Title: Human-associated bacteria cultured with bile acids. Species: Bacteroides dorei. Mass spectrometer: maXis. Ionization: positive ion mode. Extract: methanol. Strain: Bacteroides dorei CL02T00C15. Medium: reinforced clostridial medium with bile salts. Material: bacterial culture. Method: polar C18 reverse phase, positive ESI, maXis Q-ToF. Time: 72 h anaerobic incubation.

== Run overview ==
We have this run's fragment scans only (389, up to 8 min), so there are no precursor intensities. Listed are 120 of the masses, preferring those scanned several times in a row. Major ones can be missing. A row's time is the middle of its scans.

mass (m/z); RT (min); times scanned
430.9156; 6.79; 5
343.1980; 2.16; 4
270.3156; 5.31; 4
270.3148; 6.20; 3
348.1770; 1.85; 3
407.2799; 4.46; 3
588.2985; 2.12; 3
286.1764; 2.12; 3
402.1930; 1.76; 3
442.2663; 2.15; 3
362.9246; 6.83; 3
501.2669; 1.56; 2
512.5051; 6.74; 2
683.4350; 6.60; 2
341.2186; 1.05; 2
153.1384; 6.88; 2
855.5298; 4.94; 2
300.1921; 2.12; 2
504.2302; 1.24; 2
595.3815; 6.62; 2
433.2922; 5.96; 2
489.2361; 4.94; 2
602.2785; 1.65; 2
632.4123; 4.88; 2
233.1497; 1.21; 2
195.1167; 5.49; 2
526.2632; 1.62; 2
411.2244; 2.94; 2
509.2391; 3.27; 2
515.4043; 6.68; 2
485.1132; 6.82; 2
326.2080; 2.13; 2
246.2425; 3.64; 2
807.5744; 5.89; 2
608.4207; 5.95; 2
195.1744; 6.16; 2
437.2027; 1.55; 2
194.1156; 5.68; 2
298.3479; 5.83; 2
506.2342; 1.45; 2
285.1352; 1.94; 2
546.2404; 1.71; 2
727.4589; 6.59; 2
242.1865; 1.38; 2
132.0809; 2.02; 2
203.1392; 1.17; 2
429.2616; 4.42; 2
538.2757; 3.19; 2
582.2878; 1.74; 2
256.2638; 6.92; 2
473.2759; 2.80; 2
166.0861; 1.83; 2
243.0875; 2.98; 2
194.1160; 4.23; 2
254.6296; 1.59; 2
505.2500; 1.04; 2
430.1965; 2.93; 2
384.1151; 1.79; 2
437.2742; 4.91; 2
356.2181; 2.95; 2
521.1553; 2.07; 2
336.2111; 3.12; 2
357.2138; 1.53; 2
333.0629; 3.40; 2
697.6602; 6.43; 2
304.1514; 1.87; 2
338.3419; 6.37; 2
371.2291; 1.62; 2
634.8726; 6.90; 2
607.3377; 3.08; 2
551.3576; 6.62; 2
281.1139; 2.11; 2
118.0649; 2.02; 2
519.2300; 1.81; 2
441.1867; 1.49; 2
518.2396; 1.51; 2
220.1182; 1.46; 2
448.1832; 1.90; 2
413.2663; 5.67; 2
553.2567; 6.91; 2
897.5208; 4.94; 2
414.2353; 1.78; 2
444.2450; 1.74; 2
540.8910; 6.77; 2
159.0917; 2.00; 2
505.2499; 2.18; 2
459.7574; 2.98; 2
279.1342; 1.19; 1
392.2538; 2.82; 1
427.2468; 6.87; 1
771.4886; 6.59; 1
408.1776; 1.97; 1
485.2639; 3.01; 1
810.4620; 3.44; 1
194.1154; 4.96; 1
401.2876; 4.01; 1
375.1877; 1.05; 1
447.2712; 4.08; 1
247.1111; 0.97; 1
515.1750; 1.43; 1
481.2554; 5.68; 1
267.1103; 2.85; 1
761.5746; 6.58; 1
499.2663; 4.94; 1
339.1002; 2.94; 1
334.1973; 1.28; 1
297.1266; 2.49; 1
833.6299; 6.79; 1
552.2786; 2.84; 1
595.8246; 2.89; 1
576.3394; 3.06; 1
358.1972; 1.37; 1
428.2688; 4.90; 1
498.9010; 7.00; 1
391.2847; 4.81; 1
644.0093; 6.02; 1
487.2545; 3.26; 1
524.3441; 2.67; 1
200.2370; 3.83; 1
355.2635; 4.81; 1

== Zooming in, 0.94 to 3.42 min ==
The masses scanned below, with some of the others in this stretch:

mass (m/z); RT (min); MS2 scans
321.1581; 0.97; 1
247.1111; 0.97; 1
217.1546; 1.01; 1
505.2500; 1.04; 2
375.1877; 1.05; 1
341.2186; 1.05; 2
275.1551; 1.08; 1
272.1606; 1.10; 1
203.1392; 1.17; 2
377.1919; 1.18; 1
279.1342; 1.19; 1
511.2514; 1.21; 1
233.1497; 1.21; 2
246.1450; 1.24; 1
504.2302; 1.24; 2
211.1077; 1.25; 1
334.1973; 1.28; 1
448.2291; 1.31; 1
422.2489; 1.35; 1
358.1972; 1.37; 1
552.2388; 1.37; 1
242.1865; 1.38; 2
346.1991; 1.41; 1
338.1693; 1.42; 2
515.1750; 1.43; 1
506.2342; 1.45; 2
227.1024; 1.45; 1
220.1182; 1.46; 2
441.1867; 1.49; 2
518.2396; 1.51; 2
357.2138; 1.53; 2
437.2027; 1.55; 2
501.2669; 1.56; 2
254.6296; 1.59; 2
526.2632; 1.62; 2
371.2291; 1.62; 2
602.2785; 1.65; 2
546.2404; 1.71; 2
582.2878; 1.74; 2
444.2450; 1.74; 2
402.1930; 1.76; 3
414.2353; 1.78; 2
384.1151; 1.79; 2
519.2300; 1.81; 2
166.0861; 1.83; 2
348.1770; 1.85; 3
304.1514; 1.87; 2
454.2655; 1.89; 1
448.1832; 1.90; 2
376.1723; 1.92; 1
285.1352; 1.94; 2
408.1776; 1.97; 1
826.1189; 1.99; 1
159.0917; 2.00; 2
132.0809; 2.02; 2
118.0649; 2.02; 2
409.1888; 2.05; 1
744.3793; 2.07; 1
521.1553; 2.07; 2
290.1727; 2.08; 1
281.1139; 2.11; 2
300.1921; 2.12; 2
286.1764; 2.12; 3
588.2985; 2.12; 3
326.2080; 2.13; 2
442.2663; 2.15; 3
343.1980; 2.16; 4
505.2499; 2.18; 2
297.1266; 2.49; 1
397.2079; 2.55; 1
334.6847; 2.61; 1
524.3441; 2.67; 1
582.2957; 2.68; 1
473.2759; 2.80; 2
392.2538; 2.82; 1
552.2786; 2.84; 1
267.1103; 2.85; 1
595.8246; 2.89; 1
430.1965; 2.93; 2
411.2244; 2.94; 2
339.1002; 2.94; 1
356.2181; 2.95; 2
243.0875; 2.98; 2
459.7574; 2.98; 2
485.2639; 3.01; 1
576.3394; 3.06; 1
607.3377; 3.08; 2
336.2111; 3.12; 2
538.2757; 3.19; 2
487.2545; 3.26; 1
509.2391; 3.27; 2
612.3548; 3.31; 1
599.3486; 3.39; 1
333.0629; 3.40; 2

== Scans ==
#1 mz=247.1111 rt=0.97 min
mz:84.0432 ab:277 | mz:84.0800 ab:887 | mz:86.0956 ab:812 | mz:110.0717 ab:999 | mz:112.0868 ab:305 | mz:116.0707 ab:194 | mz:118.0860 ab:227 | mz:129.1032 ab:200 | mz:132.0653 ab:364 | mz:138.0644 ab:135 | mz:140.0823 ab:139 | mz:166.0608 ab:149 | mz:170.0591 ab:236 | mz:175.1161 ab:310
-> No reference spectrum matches. Formula candidates: C10H19N2O3S+ 0.61. The first would be C10H18N2O3S as [M+H]+. Assuming C10H19N2O3S+: fragments: 175.1161 C9H19OS+, 132.0653 C5H10NO3+, 129.1032 C6H13N2O+, 118.0860 C5H12NO2+, 116.0707 C5H10NO2+, 86.0956 C5H12N+, 84.0800 C5H10N+.

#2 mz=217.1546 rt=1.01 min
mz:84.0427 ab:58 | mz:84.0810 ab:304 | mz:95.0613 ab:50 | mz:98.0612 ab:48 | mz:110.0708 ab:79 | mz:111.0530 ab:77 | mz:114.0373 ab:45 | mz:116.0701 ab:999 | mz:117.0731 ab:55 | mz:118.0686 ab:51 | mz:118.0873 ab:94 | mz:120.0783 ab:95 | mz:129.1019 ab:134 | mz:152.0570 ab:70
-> Ion C10H21N2O3+, likely [M+H]+ of C10H20N2O3; structure open. Likely class: Carboxylic acids and derivatives.
Candidates for C10H20N2O3 [M+H]+, with the chance of each: 14% Lys-C4:0, CCCC(=O)NC(CCCCN)C(=O)O; 4% Ornithine-C5:0, CCCCC(=O)NC(CCCN)C(=O)O; 82% other
Peak formulas, by exact mass: 84.0810 = C5H10N+; 95.0613 = C5H7N2+; 116.0701 = C5H10NO2+; 129.1019 = C6H13N2O+

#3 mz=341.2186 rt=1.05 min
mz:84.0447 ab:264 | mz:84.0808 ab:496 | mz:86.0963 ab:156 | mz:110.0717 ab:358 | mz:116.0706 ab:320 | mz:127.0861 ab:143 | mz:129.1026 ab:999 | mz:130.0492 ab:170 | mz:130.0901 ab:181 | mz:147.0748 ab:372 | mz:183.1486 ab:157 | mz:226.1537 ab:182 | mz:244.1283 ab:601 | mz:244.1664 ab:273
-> Ion formula probably C16H29N4O4+.
Peak formulas, by exact mass: 84.0447 = C4H6NO+; 84.0808 = C5H10N+; 86.0963 = C5H12N+; 110.0717 = C5H8N3+; 116.0706 = C5H10NO2+; 127.0861 = C6H11N2O+; 129.1026 = C6H13N2O+; 130.0492 = C5H8NO3+; 183.1486 = C10H19N2O+; 226.1537 = C11H20N3O2+; 244.1283 = C10H18N3O4+; 244.1664 = C11H22N3O3+

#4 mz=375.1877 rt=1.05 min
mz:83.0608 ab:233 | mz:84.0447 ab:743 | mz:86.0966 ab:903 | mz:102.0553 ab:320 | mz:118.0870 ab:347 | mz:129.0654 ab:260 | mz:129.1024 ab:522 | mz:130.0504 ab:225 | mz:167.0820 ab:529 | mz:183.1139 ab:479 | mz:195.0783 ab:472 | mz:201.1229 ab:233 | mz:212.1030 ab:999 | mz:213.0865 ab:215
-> Ion C15H27N4O7+, likely [M+H]+ of C15H26N4O7; structure open.
Candidates for C15H26N4O7 [M+H]+, with the chance of each: 15% Gln-Glu-Val, CC(C)C(NC(=O)C(CCC(=O)O)NC(=O)C(N)CCC(N)=O)C(=O)O; 9% Glu-Gln-Val, CC(C)C(NC(=O)C(CCC(N)=O)NC(=O)C(N)CCC(=O)O)C(=O)O; 76% other
Peak formulas, by exact mass: 83.0608 = C4H7N2+; 84.0447 = C4H6NO+; 86.0966 = C5H12N+; 102.0553 = C4H8NO2+; 118.0870 = C5H12NO2+; 129.0654 = C5H9N2O2+; 129.1024 = C6H13N2O+; 130.0504 = C5H8NO3+; 167.0820 = C8H11N2O2+; 183.1139 = C9H15N2O2+; 195.0783 = C12H9N3+•; 201.1229 = C9H17N2O3+; 212.1030 = C9H14N3O3+; 213.0865 = C9H13N2O4+

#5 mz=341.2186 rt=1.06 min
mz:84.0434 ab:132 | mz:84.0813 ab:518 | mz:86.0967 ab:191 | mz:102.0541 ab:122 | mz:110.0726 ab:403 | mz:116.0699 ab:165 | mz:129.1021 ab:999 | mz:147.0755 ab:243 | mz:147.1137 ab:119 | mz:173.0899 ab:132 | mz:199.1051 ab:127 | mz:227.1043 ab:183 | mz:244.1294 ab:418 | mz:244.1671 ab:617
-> Tentatively prolylprolyllysine, NCCCCC(NC(=O)C1CCCN1C(=O)C1CCCN1)C(=O)O or a related isomer (C16H28N4O4, [M+H]+). A better scan would help confirm this.
Candidates for C16H28N4O4 [M+H]+, with the chance of each: 32% prolylprolyllysine, NCCCCC(NC(=O)C1CCCN1C(=O)C1CCCN1)C(=O)O; 68% other
Peak formulas, by exact mass: 84.0813 = C5H10N+; 86.0967 = C5H12N+; 102.0541 = C4H8NO2+; 116.0699 = C5H10NO2+; 129.1021 = C6H13N2O+; 147.0755 = C5H11N2O3+; 147.1137 = C6H15N2O2+; 227.1043 = C13H13N3O+•; 244.1294 = C10H18N3O4+

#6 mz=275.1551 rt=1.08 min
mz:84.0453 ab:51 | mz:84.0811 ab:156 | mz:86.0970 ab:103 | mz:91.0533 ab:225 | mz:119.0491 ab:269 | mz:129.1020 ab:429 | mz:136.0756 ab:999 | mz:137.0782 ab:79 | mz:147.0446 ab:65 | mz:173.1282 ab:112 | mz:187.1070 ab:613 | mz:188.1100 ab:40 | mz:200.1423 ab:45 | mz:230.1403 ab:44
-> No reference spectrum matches. Formula: undetermined. Small ions: 91.0533 C7H7+, 86.0970 C5H12N+, 84.0811 C5H10N+, 84.0453 C4H6NO+. Commonly read as 91.0533 (benzyl or tropylium), 84.0811 (lysine or pipecolate immonium), though other structures fit.

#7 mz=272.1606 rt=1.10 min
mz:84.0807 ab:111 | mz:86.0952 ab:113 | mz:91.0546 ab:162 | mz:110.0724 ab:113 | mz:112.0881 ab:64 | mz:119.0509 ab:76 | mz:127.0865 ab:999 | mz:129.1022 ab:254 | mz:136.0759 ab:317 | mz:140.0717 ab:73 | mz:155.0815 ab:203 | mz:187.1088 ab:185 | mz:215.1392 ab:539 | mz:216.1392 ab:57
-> Tentatively Gly-Pro-Val, CC(C)C(NC(=O)C1CCCN1C(=O)CN)C(=O)O or a related isomer (C12H21N3O4, [M+H]+).
Peak formulas, by exact mass: 84.0807 = C5H10N+; 91.0546 = C7H7+; 127.0865 = C6H11N2O+; 129.1022 = C6H13N2O+; 136.0759 = C8H10NO+; 155.0815 = C7H11N2O2+; 187.1088 = C8H15N2O3+; 215.1392 = C10H19N2O3+

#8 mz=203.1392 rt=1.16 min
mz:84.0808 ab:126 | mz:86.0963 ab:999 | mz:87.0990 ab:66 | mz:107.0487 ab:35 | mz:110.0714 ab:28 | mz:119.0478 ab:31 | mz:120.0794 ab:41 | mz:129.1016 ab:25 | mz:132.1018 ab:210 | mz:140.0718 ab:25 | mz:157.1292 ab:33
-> Tentatively Ala-Leu, CC(C)CC(NC(=O)C(C)N)C(=O)O or a related isomer (C9H18N2O3, [M+H]+). Likely class: Carboxylic acids and derivatives.
Peak formulas, by exact mass: 84.0808 = C5H10N+; 86.0963 = C5H12N+; 132.1018 = C6H14NO2+

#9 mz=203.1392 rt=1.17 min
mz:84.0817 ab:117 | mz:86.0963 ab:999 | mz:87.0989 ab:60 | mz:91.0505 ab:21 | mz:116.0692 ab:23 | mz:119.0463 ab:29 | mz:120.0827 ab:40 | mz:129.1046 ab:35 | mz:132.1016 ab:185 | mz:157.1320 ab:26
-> Ion C9H19N2O3+, likely [M+H]+ of C9H18N2O3; structure open. Likely class: Carboxylic acids and derivatives. A better scan would help confirm this.
Peak formulas, by exact mass: 84.0817 = C5H10N+; 86.0963 = C5H12N+; 132.1016 = C6H14NO2+

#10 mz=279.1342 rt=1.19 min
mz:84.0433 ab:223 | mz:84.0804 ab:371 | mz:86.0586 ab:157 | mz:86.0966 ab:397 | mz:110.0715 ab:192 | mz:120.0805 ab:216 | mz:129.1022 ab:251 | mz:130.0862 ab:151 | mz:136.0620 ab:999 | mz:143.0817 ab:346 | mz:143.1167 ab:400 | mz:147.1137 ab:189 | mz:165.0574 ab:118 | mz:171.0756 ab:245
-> Ion formula probably C14H19N2O4+. A better scan would help confirm this.
Candidates for C14H18N2O4 [M+H]+, with the chance of each: 25% NC(Cc1ccccc1)C(=O)N1CC(O)CC1C(=O)O; 75% other
Peak formulas, by exact mass: 84.0804 = C5H10N+; 86.0966 = C5H12N+; 120.0805 = C8H10N+; 129.1022 = C6H13N2O+; 130.0862 = C6H12NO2+; 143.0817 = C6H11N2O2+; 147.1137 = C6H15N2O2+; 165.0574 = C12H7N+•; 171.0756 = C7H11N2O3+

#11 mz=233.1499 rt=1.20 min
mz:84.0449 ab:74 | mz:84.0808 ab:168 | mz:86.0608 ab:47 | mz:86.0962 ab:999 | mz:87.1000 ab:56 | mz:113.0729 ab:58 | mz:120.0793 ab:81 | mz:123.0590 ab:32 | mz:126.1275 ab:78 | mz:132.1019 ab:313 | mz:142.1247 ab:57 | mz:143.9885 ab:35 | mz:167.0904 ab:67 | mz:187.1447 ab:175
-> Ion C10H21N2O4+, likely [M+H]+ of C10H20N2O4; structure open. Likely class: Carboxylic acids and derivatives.
Peak formulas, by exact mass: 84.0449 = C4H6NO+; 84.0808 = C5H10N+; 86.0608 = C4H8NO+; 86.0962 = C5H12N+; 126.1275 = C8H16N+; 132.1019 = C6H14NO2+; 187.1447 = C9H19N2O2+

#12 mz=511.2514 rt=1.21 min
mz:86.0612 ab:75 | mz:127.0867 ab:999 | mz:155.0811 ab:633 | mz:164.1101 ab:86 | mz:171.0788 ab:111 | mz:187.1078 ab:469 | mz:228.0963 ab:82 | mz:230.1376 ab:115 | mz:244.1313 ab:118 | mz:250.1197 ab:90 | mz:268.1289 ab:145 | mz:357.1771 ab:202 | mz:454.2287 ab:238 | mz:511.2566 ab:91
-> Tentatively CC(NC(=O)C1CCCN1C(=O)CNC(=O)C1CC(O)CN1C(=O)C1CCCN1C(=O)CN)C(=O)O or a related isomer (C22H34N6O8, [M+H]+).
Peak formulas, by exact mass: 127.0867 = C6H11N2O+; 155.0811 = C7H11N2O2+; 171.0788 = C10H9N3+•; 187.1078 = C8H15N2O3+; 250.1197 = C12H16N3O3+; 268.1289 = C12H18N3O4+; 357.1771 = C15H25N4O6+; 454.2287 = C20H32N5O7+; 511.2566 = precursor

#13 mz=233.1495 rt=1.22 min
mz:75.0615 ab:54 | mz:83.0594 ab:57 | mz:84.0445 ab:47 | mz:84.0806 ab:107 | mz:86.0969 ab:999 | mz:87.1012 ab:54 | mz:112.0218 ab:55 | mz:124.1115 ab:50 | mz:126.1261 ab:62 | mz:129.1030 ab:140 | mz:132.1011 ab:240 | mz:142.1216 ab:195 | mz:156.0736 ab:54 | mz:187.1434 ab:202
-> Ion C10H21N2O4+, likely [M+H]+ of C10H20N2O4; structure open. Likely class: Carboxylic acids and derivatives.
Peak formulas, by exact mass: 83.0594 = C4H7N2+; 84.0445 = C4H6NO+; 84.0806 = C5H10N+; 86.0969 = C5H12N+; 124.1115 = C8H14N+; 129.1030 = C6H13N2O+; 132.1011 = C6H14NO2+; 187.1434 = C9H19N2O2+

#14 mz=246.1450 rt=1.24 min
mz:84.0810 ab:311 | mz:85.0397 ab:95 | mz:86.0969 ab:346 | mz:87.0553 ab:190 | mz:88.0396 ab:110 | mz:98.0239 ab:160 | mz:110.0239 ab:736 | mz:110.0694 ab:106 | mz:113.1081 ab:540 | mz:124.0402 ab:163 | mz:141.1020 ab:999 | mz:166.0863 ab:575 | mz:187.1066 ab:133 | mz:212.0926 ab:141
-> Tentatively Asn-Leu, CC(C)CC(NC(=O)C(N)CC(N)=O)C(=O)O or a related isomer (C10H19N3O4, [M+H]+). Likely class: Carboxylic acids and derivatives.
Peak formulas, by exact mass: 84.0810 = C5H10N+; 85.0397 = C3H5N2O+; 86.0969 = C5H12N+; 87.0553 = C3H7N2O+; 88.0396 = C3H6NO2+; 98.0239 = C4H4NO2+; 110.0239 = C5H4NO2+; 113.1081 = C6H13N2+; 124.0402 = C6H6NO2+; 141.1020 = C7H13N2O+; 166.0863 = C9H12NO2+

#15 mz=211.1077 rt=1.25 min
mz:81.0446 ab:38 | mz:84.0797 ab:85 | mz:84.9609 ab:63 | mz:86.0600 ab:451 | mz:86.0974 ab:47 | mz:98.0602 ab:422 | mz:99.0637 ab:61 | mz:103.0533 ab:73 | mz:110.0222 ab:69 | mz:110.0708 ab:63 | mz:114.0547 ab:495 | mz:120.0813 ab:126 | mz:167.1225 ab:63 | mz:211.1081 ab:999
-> Tentatively Cyclic-Pro-hyp, O=C1C2CC(O)CN2C(=O)C2CCCN12 or a related isomer (C10H14N2O3, [M+H]+). Likely class: Carboxylic acids and derivatives.
Peak formulas, by exact mass: 81.0446 = C4H5N2+; 86.0600 = C4H8NO+; 86.0974 = C5H12N+; 98.0602 = C5H8NO+; 103.0533 = C8H7+; 114.0547 = C5H8NO2+; 120.0813 = C8H10N+; 211.1081 = precursor

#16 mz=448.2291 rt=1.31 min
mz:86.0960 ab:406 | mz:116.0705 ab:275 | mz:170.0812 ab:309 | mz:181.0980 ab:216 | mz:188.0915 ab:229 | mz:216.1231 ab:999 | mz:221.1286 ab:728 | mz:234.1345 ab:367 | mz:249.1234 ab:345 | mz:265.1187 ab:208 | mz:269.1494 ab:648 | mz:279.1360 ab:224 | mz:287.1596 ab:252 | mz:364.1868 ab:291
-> Ion C19H34N3O9+, likely [M+H]+ of C19H33N3O9; structure open.
Candidates for C19H33N3O9 [M+H]+, with the chance of each: 18% CC(NC(=O)C(NCC(=O)C(O)C(O)C(O)CO)C(C)C)C(=O)N1CCCC1C(=O)O (in silico); 82% other
Peak formulas, by exact mass: 86.0960 = C5H12N+; 116.0705 = C5H10NO2+; 170.0812 = C8H12NO3+; 181.0980 = C9H13N2O2+; 188.0915 = C8H14NO4+; 216.1231 = C10H18NO4+; 221.1286 = C12H17N2O2+; 234.1345 = C10H20NO5+; 269.1494 = C13H21N2O4+; 287.1596 = C13H23N2O5+; 364.1868 = C18H26N3O5+

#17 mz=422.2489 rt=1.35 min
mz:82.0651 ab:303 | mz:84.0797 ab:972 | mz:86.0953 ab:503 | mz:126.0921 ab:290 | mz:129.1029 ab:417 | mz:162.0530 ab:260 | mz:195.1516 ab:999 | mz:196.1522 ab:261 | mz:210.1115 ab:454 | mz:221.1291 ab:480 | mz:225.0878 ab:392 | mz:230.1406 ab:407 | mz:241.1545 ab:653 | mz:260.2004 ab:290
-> Ion C18H36N3O8+, likely [M+H]+ of C18H35N3O8; structure open. Likely class: Carboxylic acids and derivatives. A better scan would help confirm this.
Peak formulas, by exact mass: 82.0651 = C5H8N+; 126.0921 = C7H12NO+; 129.1029 = C6H13N2O+; 210.1115 = C11H16NO3+; 221.1291 = C12H17N2O2+; 225.0878 = C10H13N2O4+; 230.1406 = C14H18N2O+•; 241.1545 = C12H21N2O3+; 260.2004 = C17H26NO+

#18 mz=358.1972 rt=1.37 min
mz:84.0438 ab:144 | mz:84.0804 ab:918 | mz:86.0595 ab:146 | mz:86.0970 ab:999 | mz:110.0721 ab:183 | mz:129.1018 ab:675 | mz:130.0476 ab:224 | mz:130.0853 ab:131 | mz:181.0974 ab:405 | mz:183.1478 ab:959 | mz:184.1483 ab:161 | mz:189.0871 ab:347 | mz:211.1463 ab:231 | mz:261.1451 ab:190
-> Ion formula probably C16H28N3O6+.
Candidates for C16H27N3O6 [M+H]+, with the chance of each: 15% Pro-Ile-Glu, CCC(C)C(NC(=O)C1CCCN1)C(=O)NC(CCC(=O)O)C(=O)O; 85% other
Peak formulas, by exact mass: 84.0438 = C4H6NO+; 84.0804 = C5H10N+; 86.0595 = C4H8NO+; 86.0970 = C5H12N+; 110.0721 = C5H8N3+; 129.1018 = C6H13N2O+; 130.0853 = C6H12NO2+; 181.0974 = C9H13N2O2+; 189.0871 = C7H13N2O4+; 261.1451 = C11H21N2O5+

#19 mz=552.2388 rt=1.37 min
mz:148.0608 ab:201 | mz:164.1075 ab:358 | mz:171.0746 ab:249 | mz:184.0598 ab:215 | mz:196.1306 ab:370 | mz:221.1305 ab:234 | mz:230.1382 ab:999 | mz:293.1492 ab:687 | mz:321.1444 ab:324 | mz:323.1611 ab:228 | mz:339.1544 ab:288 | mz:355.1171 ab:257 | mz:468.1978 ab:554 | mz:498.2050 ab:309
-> Ion C22H38N3O13+, likely [M+H]+ of C22H37N3O13; structure open. A better scan would help confirm this.
Peak formulas, by exact mass: 148.0608 = C5H10NO4+; 164.1075 = C10H14NO+; 184.0598 = C8H10NO4+; 230.1382 = C11H20NO4+; 293.1492 = C15H21N2O4+; 323.1611 = C16H23N2O5+; 339.1544 = C16H23N2O6+; 468.1978 = C21H30N3O9+; 498.2050 = C19H34N2O13+•

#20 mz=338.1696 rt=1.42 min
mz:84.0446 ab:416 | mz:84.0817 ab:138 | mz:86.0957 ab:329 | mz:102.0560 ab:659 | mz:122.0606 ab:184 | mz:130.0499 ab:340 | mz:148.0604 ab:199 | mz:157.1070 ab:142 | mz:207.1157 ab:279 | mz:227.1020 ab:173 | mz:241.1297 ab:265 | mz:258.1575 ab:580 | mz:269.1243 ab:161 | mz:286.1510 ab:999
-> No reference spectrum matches. Formula: undetermined. Small ions: 130.0499 C5H8NO3+, 122.0606 C7H8NO+, 86.0957 C5H12N+, 84.0817 C5H10N+, 84.0446 C4H6NO+. Commonly read as 86.0957 (leucine or isoleucine immonium), 84.0446 (glutamate or glutamine fragment), though other structures fit.

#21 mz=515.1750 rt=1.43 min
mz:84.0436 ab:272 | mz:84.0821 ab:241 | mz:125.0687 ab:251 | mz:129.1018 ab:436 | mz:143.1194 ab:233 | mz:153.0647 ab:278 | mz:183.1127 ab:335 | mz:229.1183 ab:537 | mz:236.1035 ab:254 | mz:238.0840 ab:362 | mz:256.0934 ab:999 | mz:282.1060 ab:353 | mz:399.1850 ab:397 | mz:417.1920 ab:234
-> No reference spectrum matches. Formula: undetermined. Small ions: 84.0436 C4H6NO+. Commonly read as 84.0436 (glutamate or glutamine fragment), though other structures fit.

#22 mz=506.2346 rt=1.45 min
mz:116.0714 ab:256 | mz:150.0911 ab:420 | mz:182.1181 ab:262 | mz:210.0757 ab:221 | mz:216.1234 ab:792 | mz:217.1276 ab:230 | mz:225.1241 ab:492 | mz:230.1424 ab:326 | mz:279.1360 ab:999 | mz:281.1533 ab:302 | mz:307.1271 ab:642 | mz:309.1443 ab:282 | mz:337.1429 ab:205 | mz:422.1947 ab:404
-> Ion C21H36N3O11+, likely [M+H]+ of C21H35N3O11; structure open.
Candidates for C21H35N3O11 [M+H]+, with the chance of each: 13% CC(C)C(NCC(=O)C(O)C(O)C(O)CO)C(=O)NC(CCC(=O)O)C(=O)N1CCCC1C(=O)O (in silico); 87% other
Peak formulas, by exact mass: 116.0714 = C5H10NO2+; 150.0911 = C9H12NO+; 182.1181 = C10H16NO2+; 210.0757 = C10H12NO4+; 216.1234 = C10H18NO4+; 225.1241 = C11H17N2O3+; 230.1424 = C14H18N2O+•; 281.1533 = C19H21O2+; 309.1443 = C15H21N2O5+; 422.1947 = C20H28N3O7+

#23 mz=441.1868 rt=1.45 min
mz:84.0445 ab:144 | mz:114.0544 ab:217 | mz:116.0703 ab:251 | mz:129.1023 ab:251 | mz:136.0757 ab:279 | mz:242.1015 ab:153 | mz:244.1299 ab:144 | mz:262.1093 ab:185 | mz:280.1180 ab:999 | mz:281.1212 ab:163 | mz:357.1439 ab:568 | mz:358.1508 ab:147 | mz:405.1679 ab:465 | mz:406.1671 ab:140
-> Ion C20H29N2O9+, likely [M+H]+ of C20H28N2O9; structure open. Likely class: Carboxylic acids and derivatives.
Candidates for C20H28N2O9 [M+H]+, with the chance of each: 7% O=C(CNC(Cc1ccc(O)cc1)C(=O)N1CCCC1C(=O)O)C(O)C(O)C(O)CO (in silico); 6% O=C(O)C1CCCN1C(=O)C(Cc1ccc(O)cc1)NCC1(O)OC(CO)C(O)C1O (in silico); 87% other
Peak formulas, by exact mass: 84.0445 = C4H6NO+; 114.0544 = C5H8NO2+; 116.0703 = C5H10NO2+; 129.1023 = C6H13N2O+; 136.0757 = C8H10NO+; 242.1015 = C11H16NO5+; 262.1093 = C17H14N2O+•; 280.1180 = C14H18NO5+; 357.1439 = C19H21N2O5+; 358.1508 = C16H24NO8+; 405.1679 = C20H25N2O7+

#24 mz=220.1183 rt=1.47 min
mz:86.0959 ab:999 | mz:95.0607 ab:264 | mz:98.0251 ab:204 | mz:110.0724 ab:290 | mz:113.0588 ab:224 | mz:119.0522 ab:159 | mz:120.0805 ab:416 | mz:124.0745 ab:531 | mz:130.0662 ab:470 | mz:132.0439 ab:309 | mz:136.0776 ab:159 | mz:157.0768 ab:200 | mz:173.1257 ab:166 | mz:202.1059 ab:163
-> Tentatively pantothenic acid, CC(C)(CO)C(O)C(=O)NCCC(=O)O (C9H17NO5, [M+H]+).

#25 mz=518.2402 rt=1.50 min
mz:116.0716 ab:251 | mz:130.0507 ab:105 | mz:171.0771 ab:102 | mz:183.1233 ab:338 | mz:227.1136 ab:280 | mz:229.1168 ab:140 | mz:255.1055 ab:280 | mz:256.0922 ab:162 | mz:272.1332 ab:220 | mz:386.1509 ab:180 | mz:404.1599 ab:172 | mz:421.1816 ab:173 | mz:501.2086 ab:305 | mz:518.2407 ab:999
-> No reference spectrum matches. Formula: undetermined. Small ions: 130.0507 C5H8NO3+, 116.0716 C5H10NO2+.

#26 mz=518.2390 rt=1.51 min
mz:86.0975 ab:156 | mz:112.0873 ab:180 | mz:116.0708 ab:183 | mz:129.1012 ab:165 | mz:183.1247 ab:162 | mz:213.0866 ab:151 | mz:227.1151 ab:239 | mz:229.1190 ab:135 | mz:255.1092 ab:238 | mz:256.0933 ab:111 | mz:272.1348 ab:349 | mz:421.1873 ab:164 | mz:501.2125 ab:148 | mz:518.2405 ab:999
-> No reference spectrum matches. Formula: undetermined. Neutral losses: NH3 to 501.2125. Small ions: 116.0708 C5H10NO2+.

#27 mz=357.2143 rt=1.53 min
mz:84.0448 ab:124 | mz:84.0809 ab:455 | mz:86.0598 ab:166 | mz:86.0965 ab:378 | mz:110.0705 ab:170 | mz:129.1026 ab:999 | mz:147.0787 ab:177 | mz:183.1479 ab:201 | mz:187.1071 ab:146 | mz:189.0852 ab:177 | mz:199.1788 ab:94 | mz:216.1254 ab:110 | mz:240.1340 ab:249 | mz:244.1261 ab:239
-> Tentatively Ile-Pro-Gln, CCC(C)C(N)C(=O)N1CCCC1C(=O)NC(CCC(N)=O)C(=O)O or a related isomer (C16H28N4O5, [M+H]+). A better scan would help confirm this.
Candidates for C16H28N4O5 [M+H]+, with the chance of each: 31% Ile-Pro-Gln, CCC(C)C(N)C(=O)N1CCCC1C(=O)NC(CCC(N)=O)C(=O)O; 16% Leu-Pro-Gln, CC(C)CC(N)C(=O)N1CCCC1C(=O)NC(CCC(N)=O)C(=O)O; 53% other
Peak formulas, by exact mass: 84.0448 = C4H6NO+; 84.0809 = C5H10N+; 86.0598 = C4H8NO+; 86.0965 = C5H12N+; 110.0705 = C5H8N3+; 129.1026 = C6H13N2O+; 147.0787 = C8H9N3+•; 187.1071 = C8H15N2O3+; 216.1254 = C13H16N2O+•; 240.1340 = C11H18N3O3+

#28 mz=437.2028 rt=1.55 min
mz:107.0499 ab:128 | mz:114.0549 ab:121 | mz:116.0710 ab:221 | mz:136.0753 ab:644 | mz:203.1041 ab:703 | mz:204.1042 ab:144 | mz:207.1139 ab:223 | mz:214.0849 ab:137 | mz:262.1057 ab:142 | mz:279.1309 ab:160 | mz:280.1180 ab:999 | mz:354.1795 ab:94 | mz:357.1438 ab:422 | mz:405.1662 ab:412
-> Ion C20H29N4O7+, likely [M+H]+ of C20H28N4O7; structure open.
Peak formulas, by exact mass: 107.0499 = C7H7O+; 114.0549 = C5H8NO2+; 116.0710 = C5H10NO2+; 136.0753 = C8H10NO+; 207.1139 = C11H15N2O2+; 279.1309 = C9H19N4O6+; 280.1180 = C14H18NO5+; 357.1438 = C19H21N2O5+

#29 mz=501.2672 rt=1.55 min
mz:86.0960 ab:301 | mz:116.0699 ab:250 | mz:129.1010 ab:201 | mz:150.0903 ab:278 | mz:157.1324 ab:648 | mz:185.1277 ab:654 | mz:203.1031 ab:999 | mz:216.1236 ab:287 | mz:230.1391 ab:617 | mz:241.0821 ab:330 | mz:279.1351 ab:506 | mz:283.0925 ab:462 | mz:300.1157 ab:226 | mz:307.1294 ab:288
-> Ion C21H37N6O8+, likely [M+H]+ of C21H36N6O8; structure open.
Peak formulas, by exact mass: 86.0960 = C5H12N+; 116.0699 = C5H10NO2+; 150.0903 = C7H10N4+•; 185.1277 = C9H17N2O2+; 279.1351 = C14H19N2O4+; 283.0925 = C12H15N2O6+; 300.1157 = C7H18N5O8+; 307.1294 = C15H19N2O5+

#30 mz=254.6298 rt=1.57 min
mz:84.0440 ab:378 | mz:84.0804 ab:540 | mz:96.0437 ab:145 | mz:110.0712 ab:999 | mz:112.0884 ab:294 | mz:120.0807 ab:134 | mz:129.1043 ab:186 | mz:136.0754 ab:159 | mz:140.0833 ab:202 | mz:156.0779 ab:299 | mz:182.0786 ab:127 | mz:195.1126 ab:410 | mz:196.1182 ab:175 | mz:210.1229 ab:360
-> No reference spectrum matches. Formula: undetermined.

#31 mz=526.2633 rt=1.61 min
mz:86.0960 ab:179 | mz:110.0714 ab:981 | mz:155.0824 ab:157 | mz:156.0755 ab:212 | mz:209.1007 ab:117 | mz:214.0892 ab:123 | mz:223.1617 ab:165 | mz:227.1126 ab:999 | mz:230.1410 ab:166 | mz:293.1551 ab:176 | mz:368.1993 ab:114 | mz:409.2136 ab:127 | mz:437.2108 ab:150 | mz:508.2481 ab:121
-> Tentatively CC(C)CC(NC(=O)CNC(=O)C(N)CCC(=O)O)C(=O)NC(Cc1cnc[nH]1)C(=O)NC(C)C(=O)O or a related isomer (C22H35N7O8, [M+H]+). Likely class: Polypeptides.
Candidates for C22H35N7O8 [M+H]+, with the chance of each: 12% CC(C)CC(NC(=O)CNC(=O)C(N)CCC(=O)O)C(=O)NC(Cc1cnc[nH]1)C(=O)NC(C)C(=O)O; 88% other
Peak formulas, by exact mass: 86.0960 = C5H12N+; 110.0714 = C5H8N3+; 155.0824 = C7H11N2O2+; 230.1410 = C12H16N5+

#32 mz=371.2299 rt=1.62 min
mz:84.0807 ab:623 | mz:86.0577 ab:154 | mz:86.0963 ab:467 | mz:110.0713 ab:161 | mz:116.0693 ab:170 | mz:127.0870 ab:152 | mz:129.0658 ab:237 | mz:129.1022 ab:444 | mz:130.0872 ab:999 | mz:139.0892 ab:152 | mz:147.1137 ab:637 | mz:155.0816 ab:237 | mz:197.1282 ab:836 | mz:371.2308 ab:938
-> Ion formula C17H31N4O5+; adduct and structure open. A better scan would help confirm this.
Peak formulas, by exact mass: 84.0807 = C5H10N+; 86.0963 = C5H12N+; 110.0713 = C5H8N3+; 127.0870 = C6H11N2O+; 129.0658 = C5H9N2O2+; 129.1022 = C6H13N2O+; 130.0872 = C6H12NO2+; 147.1137 = C6H15N2O2+; 155.0816 = C7H11N2O2+; 197.1282 = C10H17N2O2+; 371.2308 = precursor

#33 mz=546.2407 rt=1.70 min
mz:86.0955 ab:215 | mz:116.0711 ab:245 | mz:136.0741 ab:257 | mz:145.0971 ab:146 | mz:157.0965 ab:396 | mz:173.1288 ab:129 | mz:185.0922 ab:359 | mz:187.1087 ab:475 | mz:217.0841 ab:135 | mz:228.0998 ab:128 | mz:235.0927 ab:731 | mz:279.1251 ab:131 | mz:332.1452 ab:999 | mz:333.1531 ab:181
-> Ion formula probably C22H36N5O11+.
Peak formulas, by exact mass: 86.0955 = C5H12N+; 116.0711 = C5H10NO2+; 136.0741 = C6H8N4+•; 145.0971 = C6H13N2O2+; 157.0965 = C7H13N2O2+; 173.1288 = C8H17N2O2+; 185.0922 = C8H13N2O3+; 187.1087 = C8H15N2O3+; 217.0841 = C11H11N3O2+•; 235.0927 = C8H15N2O6+; 279.1251 = C16H15N4O+; 332.1452 = C13H22N3O7+

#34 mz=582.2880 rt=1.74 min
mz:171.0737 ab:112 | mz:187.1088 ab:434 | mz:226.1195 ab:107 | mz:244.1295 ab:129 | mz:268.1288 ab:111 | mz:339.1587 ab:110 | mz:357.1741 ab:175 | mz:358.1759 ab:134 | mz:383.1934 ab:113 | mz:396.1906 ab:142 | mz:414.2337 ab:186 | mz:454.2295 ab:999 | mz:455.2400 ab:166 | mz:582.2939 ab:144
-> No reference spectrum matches. Formula: undetermined.

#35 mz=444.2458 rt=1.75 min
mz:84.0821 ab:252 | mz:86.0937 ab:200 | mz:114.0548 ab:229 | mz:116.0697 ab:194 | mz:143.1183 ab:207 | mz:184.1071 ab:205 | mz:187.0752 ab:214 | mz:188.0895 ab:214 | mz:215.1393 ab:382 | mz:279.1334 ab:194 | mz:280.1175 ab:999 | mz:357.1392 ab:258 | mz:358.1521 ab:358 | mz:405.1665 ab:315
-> Ion C19H34N5O7+, likely [M+H]+ of C19H33N5O7; structure open. A better scan would help confirm this.
Candidates for C19H33N5O7 [M+H]+, with the chance of each: 10% CC(C)C(NC(=O)C1CCCN1C(=O)C(NC(=O)C(N)CCC(N)=O)C(C)O)C(=O)O (in silico); 90% other
Peak formulas, by exact mass: 114.0548 = C5H8NO2+; 143.1183 = C7H15N2O+; 184.1071 = C8H14N3O2+; 187.0752 = C12H11O2+; 215.1393 = C10H19N2O3+; 279.1334 = C14H19N2O4+; 280.1175 = C14H18NO5+; 357.1392 = C14H21N4O7+

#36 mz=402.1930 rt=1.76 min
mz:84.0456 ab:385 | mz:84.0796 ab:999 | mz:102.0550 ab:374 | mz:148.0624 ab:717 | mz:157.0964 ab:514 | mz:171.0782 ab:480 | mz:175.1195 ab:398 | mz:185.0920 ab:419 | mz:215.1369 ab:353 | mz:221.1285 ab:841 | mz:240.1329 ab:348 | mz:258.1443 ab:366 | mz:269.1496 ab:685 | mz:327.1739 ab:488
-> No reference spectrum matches. Formula: undetermined. Small ions: 102.0550 C4H8NO2+.

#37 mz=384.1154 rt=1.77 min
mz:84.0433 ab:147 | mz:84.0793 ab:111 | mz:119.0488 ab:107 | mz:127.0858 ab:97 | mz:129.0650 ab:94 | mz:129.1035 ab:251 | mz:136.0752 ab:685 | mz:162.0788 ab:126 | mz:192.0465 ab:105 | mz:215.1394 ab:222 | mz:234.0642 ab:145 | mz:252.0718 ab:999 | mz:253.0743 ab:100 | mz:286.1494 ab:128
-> [M+H]+ of C14H17N5O8, probably S-N6-succinyladenosine, O=C(O)CC(Nc1ncnc2c1ncn2C1OC(CO)C(O)C1O)C(=O)O. Likely class: Purine nucleosides.
Candidates for C14H17N5O8 [M+H]+, with the chance of each: 79% S-N6-succinyladenosine, O=C(O)CC(Nc1ncnc2c1ncn2C1OC(CO)C(O)C1O)C(=O)O; 21% other
Peak formulas, by exact mass: 119.0488 = C8H7O+; 127.0858 = C6H11N2O+; 129.0650 = C5H9N2O2+; 136.0752 = C8H10NO+; 162.0788 = C9H10N2O+•; 234.0642 = C11H10N2O4+•

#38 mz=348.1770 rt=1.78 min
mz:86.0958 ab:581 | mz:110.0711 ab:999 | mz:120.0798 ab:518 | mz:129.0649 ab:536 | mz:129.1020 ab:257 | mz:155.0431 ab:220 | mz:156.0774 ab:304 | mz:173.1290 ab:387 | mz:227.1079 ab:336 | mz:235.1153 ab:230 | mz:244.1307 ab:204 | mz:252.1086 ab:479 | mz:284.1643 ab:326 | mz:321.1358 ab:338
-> Ion formula probably C14H26N3O7+. A better scan would help confirm this.
Peak formulas, by exact mass: 86.0958 = C5H12N+; 110.0711 = C5H8N3+; 120.0798 = C8H10N+; 129.0649 = C5H9N2O2+; 129.1020 = C6H13N2O+; 156.0774 = C6H10N3O2+; 173.1290 = C8H17N2O2+; 252.1086 = C9H18NO7+

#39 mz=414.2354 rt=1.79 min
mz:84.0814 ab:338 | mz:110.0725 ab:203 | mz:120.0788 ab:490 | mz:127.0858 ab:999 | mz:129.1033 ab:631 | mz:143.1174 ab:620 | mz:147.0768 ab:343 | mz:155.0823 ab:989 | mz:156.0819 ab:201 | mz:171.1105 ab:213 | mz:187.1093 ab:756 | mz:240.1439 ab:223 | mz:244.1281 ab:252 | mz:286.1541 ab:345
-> Ion formula probably C18H32N5O6+. A better scan would help confirm this.
Candidates for C18H31N5O6 [M+H]+, with the chance of each: 23% CC(C)CC(NC(=O)CNC(=O)C1CCCN1)C(=O)NC(CCC(N)=O)C(=O)O; 77% other
Peak formulas, by exact mass: 84.0814 = C5H10N+; 127.0858 = C6H11N2O+; 143.1174 = C7H15N2O+; 147.0768 = C5H11N2O3+; 155.0823 = C7H11N2O2+; 240.1439 = C9H22NO6+; 244.1281 = C10H18N3O4+; 286.1541 = C16H20N3O2+

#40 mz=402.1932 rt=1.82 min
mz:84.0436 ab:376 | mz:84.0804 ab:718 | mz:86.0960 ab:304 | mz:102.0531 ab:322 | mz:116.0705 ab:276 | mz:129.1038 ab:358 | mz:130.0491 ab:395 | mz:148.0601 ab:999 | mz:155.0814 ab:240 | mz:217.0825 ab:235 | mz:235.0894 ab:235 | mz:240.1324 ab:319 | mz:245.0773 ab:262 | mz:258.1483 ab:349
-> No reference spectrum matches. Formula: undetermined. Small ions: 130.0491 C5H8NO3+, 116.0705 C5H10NO2+, 86.0960 C5H12N+, 84.0804 C5H10N+, 84.0436 C4H6NO+. Commonly read as 86.0960 (leucine or isoleucine immonium), 84.0804 (lysine or pipecolate immonium), 84.0436 (glutamate or glutamine fragment), though other structures fit.

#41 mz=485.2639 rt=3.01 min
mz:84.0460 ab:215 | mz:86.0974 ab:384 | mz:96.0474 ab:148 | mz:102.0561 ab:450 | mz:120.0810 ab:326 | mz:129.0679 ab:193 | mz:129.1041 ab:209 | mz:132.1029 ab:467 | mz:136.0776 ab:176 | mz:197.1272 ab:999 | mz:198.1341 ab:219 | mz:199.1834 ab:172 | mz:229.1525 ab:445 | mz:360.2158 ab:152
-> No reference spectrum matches. Formula: undetermined. Small ions: 132.1029 C6H14NO2+, 120.0810 C8H10N+. Commonly read as 120.0810 (phenylalanine immonium), though other structures fit.

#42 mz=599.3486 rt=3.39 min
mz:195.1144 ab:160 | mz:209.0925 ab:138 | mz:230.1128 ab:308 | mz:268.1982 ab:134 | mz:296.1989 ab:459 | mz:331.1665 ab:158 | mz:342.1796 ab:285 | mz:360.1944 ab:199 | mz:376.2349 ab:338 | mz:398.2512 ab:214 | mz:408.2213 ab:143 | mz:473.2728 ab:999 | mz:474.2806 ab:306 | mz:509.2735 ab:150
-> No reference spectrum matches. Formula: undetermined.

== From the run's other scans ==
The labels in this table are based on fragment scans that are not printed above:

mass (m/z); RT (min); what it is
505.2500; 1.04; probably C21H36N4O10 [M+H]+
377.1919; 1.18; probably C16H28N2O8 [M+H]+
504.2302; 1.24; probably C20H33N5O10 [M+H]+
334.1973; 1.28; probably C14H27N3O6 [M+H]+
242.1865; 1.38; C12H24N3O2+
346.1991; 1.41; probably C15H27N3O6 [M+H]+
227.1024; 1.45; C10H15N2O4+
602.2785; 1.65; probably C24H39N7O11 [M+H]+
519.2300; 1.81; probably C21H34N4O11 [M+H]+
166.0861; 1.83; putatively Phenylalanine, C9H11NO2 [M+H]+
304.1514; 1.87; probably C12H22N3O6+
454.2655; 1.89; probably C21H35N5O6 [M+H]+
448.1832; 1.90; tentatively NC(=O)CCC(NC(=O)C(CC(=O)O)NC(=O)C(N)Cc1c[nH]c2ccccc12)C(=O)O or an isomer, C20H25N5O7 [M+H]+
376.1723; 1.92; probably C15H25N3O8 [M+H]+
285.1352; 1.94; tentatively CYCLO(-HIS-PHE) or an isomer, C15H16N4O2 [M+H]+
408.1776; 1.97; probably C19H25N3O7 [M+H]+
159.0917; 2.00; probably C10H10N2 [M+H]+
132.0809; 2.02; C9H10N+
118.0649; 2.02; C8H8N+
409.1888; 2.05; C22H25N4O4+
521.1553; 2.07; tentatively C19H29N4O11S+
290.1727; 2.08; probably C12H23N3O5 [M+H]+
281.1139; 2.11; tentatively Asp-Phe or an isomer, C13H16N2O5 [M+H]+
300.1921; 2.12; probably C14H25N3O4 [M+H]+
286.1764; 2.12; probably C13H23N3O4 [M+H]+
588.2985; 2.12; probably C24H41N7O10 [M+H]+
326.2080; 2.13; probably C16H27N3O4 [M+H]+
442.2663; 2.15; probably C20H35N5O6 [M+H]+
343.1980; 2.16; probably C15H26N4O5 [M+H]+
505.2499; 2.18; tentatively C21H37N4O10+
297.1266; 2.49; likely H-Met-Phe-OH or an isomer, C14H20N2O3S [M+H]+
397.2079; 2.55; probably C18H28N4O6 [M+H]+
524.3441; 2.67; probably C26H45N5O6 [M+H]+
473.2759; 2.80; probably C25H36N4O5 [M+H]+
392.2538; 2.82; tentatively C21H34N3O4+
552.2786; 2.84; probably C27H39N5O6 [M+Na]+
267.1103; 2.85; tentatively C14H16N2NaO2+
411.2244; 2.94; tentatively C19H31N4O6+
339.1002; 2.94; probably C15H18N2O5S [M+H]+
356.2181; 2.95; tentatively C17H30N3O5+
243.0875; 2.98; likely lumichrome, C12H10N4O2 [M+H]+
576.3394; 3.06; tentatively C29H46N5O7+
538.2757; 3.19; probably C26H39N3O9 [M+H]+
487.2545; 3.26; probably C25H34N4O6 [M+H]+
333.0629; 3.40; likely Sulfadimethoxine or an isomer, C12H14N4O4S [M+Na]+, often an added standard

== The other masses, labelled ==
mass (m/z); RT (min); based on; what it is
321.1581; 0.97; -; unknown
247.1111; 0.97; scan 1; unknown
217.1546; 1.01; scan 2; probably C10H20N2O3 [M+H]+
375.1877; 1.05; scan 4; probably C15H26N4O7 [M+H]+
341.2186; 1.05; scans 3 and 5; tentatively prolylprolyllysine or an isomer, C16H28N4O4 [M+H]+
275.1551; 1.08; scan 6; unknown
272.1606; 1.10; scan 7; tentatively Gly-Pro-Val or an isomer, C12H21N3O4 [M+H]+
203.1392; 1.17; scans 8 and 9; tentatively Ala-Leu or an isomer, C9H18N2O3 [M+H]+
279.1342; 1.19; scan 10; tentatively C14H19N2O4+
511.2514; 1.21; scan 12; tentatively CC(NC(=O)C1CCCN1C(=O)CNC(=O)C1CC(O)CN1C(=O)C1CCCN1C(=O)CN)C(=O)O or an isomer, C22H34N6O8 [M+H]+
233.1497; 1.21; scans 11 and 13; probably C10H20N2O4 [M+H]+
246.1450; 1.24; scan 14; tentatively Asn-Leu or an isomer, C10H19N3O4 [M+H]+
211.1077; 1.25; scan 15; tentatively Cyclic-Pro-hyp or an isomer, C10H14N2O3 [M+H]+
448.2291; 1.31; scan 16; probably C19H33N3O9 [M+H]+
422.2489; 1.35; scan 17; probably C18H35N3O8 [M+H]+
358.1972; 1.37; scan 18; tentatively C16H28N3O6+
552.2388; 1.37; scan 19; probably C22H37N3O13 [M+H]+
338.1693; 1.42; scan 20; unknown
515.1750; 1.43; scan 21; unknown
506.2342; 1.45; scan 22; probably C21H35N3O11 [M+H]+
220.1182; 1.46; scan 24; tentatively pantothenic acid, C9H17NO5 [M+H]+
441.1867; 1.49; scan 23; probably C20H28N2O9 [M+H]+
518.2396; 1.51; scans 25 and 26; unknown
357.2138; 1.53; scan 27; tentatively Ile-Pro-Gln or an isomer, C16H28N4O5 [M+H]+
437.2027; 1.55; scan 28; probably C20H28N4O7 [M+H]+
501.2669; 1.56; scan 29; probably C21H36N6O8 [M+H]+
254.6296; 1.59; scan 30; unknown
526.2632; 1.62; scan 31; tentatively CC(C)CC(NC(=O)CNC(=O)C(N)CCC(=O)O)C(=O)NC(Cc1cnc[nH]1)C(=O)NC(C)C(=O)O or an isomer, C22H35N7O8 [M+H]+
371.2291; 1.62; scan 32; probably C17H31N4O5+
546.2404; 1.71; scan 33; tentatively C22H36N5O11+
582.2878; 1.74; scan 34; unknown
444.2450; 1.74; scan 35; probably C19H33N5O7 [M+H]+
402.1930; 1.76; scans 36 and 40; unknown
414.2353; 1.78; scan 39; tentatively C18H32N5O6+
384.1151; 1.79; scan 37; likely S-N6-succinyladenosine, C14H17N5O8 [M+H]+
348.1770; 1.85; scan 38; tentatively C14H26N3O7+
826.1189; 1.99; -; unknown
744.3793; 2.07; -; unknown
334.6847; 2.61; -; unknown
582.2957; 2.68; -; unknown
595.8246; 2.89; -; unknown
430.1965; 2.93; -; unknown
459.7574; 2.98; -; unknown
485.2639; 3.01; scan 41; unknown
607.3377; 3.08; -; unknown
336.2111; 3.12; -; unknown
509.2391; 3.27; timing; probably [M+Na]+ of the molecule that gives 487.2545 (C25H34N4O6)
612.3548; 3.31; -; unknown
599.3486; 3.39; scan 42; unknown

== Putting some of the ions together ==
- At 3.26 min, 2 masses probably come from one molecule, C25H34N4O6: 487.2545 [M+H]+ and 509.2391 [M+Na]+.